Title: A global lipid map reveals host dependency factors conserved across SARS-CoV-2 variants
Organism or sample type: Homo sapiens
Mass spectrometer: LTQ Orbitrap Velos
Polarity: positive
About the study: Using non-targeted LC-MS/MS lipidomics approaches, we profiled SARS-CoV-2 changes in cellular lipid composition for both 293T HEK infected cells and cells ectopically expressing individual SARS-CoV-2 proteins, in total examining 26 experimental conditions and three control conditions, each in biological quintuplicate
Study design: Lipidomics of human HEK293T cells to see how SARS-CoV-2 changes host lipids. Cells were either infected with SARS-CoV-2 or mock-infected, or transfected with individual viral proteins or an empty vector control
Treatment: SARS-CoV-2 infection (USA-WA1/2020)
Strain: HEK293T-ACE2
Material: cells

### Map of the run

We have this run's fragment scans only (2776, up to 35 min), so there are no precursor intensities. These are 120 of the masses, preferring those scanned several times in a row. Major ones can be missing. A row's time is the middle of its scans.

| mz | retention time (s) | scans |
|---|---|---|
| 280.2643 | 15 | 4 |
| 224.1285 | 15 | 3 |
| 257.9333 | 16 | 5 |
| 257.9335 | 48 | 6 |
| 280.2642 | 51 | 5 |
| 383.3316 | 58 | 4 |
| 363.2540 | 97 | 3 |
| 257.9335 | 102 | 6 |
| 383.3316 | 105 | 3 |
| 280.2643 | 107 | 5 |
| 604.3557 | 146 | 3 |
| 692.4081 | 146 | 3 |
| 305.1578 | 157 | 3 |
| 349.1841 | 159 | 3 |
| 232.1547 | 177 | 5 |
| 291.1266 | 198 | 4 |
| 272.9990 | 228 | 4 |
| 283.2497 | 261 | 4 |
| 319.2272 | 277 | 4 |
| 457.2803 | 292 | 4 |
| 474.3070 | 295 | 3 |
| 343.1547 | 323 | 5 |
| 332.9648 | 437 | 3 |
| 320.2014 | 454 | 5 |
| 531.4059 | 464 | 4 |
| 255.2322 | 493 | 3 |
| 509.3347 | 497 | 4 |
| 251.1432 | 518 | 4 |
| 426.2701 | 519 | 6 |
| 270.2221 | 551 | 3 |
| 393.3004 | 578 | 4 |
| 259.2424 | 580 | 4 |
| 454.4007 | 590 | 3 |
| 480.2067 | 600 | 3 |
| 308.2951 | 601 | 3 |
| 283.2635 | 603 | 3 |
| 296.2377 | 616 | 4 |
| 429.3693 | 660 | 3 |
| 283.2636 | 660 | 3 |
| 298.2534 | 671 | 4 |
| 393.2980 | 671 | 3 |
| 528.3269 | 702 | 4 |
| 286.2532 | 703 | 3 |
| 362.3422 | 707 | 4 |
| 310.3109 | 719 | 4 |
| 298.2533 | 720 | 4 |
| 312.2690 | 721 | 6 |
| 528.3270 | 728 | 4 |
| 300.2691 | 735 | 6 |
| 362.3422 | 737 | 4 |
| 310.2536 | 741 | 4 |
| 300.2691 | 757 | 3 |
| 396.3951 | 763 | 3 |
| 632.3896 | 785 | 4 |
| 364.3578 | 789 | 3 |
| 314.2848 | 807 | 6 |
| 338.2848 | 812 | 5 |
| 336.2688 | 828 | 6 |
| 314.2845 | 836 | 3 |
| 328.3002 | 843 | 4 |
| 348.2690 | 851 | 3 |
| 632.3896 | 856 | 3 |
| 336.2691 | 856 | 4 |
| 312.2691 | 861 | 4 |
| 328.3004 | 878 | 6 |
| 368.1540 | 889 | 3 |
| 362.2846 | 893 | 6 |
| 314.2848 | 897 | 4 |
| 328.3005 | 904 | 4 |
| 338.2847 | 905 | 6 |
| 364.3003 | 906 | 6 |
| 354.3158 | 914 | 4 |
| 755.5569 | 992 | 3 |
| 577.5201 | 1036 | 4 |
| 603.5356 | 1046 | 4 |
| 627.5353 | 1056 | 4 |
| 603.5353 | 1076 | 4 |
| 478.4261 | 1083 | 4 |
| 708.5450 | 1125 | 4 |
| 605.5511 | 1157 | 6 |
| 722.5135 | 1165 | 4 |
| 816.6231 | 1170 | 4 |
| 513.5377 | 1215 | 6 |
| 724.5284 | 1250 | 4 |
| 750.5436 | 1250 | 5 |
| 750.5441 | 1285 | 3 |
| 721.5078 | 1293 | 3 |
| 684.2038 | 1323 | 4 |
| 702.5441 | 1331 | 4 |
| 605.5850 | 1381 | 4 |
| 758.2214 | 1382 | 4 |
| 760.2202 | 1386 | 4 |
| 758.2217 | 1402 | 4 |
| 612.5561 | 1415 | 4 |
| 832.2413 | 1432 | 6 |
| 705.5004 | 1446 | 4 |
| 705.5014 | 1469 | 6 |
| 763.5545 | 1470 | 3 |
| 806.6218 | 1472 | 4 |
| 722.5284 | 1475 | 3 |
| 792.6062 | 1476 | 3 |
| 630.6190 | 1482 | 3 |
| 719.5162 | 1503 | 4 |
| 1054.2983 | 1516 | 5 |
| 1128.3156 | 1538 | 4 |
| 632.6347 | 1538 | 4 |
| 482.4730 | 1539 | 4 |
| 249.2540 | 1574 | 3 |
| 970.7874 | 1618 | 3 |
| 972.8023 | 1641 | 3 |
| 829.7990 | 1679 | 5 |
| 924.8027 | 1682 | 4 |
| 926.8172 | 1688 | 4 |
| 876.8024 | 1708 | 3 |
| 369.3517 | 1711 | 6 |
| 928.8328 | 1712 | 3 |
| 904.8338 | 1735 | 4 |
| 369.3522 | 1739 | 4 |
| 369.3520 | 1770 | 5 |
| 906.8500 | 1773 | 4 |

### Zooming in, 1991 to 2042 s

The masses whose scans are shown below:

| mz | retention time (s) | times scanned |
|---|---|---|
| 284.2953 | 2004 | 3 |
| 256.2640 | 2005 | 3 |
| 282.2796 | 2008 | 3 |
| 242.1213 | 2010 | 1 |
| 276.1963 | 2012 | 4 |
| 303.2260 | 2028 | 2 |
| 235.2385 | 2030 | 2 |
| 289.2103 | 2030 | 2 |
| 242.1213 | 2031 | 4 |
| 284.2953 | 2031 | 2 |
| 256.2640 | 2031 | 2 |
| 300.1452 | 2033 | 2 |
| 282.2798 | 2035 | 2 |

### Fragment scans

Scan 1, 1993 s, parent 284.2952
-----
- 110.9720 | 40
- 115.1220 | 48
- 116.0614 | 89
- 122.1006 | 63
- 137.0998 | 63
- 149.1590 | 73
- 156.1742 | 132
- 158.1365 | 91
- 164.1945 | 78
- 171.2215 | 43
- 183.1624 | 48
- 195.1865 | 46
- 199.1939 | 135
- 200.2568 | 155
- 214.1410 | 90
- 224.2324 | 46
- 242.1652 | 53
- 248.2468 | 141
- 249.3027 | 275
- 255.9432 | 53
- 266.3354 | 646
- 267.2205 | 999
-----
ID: Ion formula probably C18H38NO+. Much of the strong signal is not assigned to this ion.

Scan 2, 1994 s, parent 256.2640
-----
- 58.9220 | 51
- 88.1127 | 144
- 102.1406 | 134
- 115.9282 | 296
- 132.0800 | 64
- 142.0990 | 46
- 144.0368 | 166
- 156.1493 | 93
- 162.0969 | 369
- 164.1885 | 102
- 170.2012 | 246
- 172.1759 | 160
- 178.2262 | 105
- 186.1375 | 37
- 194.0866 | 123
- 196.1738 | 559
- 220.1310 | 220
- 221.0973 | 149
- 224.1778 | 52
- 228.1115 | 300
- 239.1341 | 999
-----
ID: Ion formula probably C16H34NO+. This scan alone may not settle the call. Much of the strong signal is not assigned to this ion.

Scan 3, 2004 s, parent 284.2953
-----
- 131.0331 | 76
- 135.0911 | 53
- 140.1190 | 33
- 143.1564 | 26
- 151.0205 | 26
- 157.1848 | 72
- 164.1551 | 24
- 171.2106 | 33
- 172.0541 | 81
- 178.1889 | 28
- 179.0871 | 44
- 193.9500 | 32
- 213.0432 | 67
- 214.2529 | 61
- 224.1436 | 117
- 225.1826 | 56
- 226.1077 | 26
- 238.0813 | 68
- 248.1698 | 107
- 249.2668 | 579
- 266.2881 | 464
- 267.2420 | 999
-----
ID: Ion formula probably C18H38NO+. Much of the strong signal is not assigned to this ion.

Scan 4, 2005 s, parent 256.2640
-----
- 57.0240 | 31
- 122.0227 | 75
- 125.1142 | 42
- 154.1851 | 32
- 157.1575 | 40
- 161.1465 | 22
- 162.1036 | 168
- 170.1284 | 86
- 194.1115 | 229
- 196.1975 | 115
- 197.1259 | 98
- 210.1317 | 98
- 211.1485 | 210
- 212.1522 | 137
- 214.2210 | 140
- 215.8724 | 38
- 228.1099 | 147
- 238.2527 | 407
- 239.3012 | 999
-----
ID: Ion formula probably C16H34NO+. This scan alone may not settle the call. Much of the strong signal is not assigned to this ion.

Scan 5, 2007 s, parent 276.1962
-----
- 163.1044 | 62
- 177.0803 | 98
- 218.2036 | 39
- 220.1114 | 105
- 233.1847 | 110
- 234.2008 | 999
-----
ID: Composition C17H26NO2+; not identified further. This scan alone may not settle the call. Much of the strong signal is not assigned to this ion.

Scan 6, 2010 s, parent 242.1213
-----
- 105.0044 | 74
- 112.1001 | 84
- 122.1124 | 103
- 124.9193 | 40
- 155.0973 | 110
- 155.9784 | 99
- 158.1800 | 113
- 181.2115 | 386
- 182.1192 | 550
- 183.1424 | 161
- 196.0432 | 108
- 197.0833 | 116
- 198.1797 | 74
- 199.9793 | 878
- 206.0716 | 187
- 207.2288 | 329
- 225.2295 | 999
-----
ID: Ion formula probably C12H20NO2S+. This scan alone may not settle the call. Much of the strong signal is not assigned to this ion.

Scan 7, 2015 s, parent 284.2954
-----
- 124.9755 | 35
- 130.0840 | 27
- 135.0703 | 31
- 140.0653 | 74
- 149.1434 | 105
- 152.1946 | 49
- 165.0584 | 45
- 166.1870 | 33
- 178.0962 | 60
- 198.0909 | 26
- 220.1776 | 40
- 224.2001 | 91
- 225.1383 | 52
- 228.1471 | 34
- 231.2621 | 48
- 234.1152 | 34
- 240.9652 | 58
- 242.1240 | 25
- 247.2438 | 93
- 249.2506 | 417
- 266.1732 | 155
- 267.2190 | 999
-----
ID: Ion formula probably C18H38NO+. Much of the strong signal is not assigned to this ion.

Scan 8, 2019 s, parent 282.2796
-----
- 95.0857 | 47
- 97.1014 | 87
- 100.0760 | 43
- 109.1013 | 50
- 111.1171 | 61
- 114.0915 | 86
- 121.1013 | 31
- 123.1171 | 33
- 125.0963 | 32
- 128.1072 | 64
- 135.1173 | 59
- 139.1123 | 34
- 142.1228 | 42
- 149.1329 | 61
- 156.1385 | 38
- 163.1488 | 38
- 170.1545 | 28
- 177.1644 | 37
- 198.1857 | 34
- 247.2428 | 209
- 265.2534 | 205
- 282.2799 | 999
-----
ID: A weak lead: FA 18:1 amide, C18H35NO, [M+H]+. Confidence 0.61.
Annotated peaks: 95.0857 = C7H11+; 97.1014 = C7H13+; 100.0760 = C5H10NO+; 109.1013 = C8H13+; 111.1171 = C8H15+; 114.0915 = C6H12NO+; 121.1013 = C9H13+; 123.1171 = C9H15+; 125.0963 = C8H13O+; 128.1072 = C7H14NO+; 135.1173 = C10H15+; 139.1123 = C9H15O+; 142.1228 = C8H16NO+; 149.1329 = C11H17+; 156.1385 = C9H18NO+; 170.1545 = C10H20NO+; 198.1857 = C12H24NO+; 247.2428 = C18H31+; 265.2534 = C18H33O+; 282.2799 = C18H36NO+ precursor

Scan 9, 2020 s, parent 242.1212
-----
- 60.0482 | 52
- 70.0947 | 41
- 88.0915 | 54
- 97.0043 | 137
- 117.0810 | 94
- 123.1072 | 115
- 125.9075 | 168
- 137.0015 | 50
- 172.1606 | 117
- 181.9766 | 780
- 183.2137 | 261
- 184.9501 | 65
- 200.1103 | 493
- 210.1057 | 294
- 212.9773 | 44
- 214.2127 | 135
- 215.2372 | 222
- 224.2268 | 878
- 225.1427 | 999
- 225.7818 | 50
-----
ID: Ion formula probably C12H20NO2S+. This scan alone may not settle the call. Much of the strong signal is not assigned to this ion.

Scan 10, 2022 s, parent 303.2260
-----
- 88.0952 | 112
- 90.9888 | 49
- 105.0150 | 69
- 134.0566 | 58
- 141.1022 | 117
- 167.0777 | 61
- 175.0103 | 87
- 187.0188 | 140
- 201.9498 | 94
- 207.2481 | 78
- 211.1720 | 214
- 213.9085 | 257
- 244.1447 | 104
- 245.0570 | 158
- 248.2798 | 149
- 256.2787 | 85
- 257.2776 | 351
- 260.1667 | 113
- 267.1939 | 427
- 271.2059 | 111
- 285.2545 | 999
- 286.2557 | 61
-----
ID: Ion formula probably C13H32N2NaO4+. Another ion of the same compound would help confirm this. Much of the strong signal is not assigned to this ion.

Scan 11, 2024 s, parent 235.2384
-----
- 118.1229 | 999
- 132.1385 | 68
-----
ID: Ion formula probably C12H31N2O2+. Confidence 0.81.
Annotated peaks: 118.1229 = C6H16NO+; 132.1385 = C7H18NO+

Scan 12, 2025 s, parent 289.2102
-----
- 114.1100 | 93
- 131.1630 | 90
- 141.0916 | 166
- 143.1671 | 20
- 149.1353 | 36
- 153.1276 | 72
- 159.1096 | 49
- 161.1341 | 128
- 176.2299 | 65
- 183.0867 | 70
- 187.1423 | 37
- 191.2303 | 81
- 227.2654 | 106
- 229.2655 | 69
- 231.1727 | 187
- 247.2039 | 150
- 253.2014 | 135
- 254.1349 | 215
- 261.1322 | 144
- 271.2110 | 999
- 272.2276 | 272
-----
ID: Unassigned.

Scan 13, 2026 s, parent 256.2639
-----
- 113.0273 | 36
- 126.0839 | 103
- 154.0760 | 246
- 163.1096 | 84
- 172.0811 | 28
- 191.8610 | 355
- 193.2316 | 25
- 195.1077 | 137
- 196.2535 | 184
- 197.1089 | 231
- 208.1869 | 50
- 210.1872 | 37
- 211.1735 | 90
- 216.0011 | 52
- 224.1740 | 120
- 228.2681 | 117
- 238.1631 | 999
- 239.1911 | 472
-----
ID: Ion formula probably C16H34NO+. Possibly formed in the source. Much of the strong signal is not assigned to this ion.

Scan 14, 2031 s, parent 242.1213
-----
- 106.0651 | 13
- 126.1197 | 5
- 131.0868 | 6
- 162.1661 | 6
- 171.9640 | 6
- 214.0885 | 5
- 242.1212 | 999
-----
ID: Ion formula probably C12H20NO2S+. This scan alone may not settle the call.

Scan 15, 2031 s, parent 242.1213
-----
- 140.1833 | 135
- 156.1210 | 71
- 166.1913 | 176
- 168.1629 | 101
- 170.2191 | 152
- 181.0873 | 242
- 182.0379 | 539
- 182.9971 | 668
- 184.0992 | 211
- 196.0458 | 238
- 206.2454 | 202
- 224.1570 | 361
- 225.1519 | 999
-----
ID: Ion formula probably C12H20NO2S+. This scan alone may not settle the call. Much of the strong signal is not assigned to this ion.

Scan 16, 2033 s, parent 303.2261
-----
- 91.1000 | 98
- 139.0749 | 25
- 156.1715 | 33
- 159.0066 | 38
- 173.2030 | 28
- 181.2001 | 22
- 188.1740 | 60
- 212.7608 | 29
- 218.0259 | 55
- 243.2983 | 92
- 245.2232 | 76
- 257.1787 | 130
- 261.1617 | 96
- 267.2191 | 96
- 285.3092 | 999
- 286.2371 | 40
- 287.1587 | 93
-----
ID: Ion formula probably C13H32N2NaO4+. Another ion of the same compound would help confirm this. Much of the strong signal is not assigned to this ion.

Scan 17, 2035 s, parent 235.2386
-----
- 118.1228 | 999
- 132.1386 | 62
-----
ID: Ion formula probably C12H31N2O2+. Confidence 0.81.
Annotated peaks: 118.1228 = C6H16NO+; 132.1386 = C7H18NO+

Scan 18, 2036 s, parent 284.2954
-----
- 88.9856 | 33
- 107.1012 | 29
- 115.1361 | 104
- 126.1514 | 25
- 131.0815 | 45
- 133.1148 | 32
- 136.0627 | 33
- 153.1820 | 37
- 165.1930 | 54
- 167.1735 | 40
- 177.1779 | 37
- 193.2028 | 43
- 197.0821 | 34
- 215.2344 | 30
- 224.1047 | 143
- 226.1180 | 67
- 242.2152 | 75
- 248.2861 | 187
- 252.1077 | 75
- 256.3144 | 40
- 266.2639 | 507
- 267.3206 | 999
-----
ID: Ion formula probably C18H38NO+. Much of the strong signal is not assigned to this ion.

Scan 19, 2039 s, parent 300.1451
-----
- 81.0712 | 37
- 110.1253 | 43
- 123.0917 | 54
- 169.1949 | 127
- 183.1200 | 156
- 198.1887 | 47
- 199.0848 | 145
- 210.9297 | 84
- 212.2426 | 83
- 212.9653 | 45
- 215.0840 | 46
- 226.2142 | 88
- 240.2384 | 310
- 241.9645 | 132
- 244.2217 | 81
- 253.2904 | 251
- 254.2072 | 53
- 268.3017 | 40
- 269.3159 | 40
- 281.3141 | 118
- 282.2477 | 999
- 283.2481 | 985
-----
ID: Low-mass fragments fit 123.0917 C7H11N2+.

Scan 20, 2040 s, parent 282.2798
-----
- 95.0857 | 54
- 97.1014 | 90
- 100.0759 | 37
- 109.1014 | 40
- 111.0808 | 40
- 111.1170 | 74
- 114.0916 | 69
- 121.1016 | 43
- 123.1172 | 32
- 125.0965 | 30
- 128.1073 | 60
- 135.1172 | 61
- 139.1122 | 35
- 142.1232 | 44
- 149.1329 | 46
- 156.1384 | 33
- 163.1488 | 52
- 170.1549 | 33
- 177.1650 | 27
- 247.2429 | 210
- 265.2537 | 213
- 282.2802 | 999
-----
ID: A weak lead: FA 18:1 amide, C18H35NO, [M+H]+. Confidence 0.61.
Annotated peaks: 95.0857 = C7H11+; 97.1014 = C7H13+; 100.0759 = C5H10NO+; 109.1014 = C8H13+; 111.0808 = C7H11O+; 111.1170 = C8H15+; 114.0916 = C6H12NO+; 121.1016 = C9H13+; 123.1172 = C9H15+; 125.0965 = C8H13O+; 128.1073 = C7H14NO+; 135.1172 = C10H15+; 139.1122 = C9H15O+; 142.1232 = C8H16NO+; 149.1329 = C11H17+; 156.1384 = C9H18NO+; 170.1549 = C10H20NO+; 247.2429 = C18H31+; 265.2537 = C18H33O+; 282.2802 = C18H36NO+ precursor

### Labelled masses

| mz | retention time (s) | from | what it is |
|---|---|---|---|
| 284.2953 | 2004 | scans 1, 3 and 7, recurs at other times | tentatively C18H38NO+ (the spectrum may be mixed) (perhaps background, or a peak's tail) |
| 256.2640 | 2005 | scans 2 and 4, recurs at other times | tentatively C16H34NO+ (the spectrum may be mixed) (perhaps background, or a peak's tail) |
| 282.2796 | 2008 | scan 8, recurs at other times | tentatively FA 18:1 amide, C18H35NO [M+H]+, usually a lab contaminant (perhaps background, or a peak's tail) |
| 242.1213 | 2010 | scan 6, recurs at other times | tentatively C12H20NO2S+ (the spectrum may be mixed) (perhaps background, or a peak's tail) |
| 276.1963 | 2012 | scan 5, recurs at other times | probably C17H26NO2+ (the spectrum may be mixed) (perhaps background, or a peak's tail) |
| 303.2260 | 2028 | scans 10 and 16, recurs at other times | tentatively C13H32N2NaO4+ (the spectrum may be mixed) (perhaps background, or a peak's tail) |
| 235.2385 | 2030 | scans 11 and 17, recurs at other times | tentatively C12H31N2O2+ (perhaps background, or a peak's tail) |
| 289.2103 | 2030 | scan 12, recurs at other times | unlabelled (perhaps background, or a peak's tail) |
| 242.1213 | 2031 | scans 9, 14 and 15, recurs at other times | tentatively C12H20NO2S+ (the spectrum may be mixed) (perhaps background, or a peak's tail) |
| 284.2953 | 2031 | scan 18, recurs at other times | tentatively C18H38NO+ (the spectrum may be mixed) (perhaps background, or a peak's tail) |
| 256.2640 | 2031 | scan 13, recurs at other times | tentatively C16H34NO+ (the spectrum may be mixed) (perhaps background, or a peak's tail) |
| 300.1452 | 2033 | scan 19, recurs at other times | unlabelled (perhaps background, or a peak's tail) |
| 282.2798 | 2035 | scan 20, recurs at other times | tentatively FA 18:1 amide, C18H35NO [M+H]+, usually a lab contaminant (perhaps background, or a peak's tail) |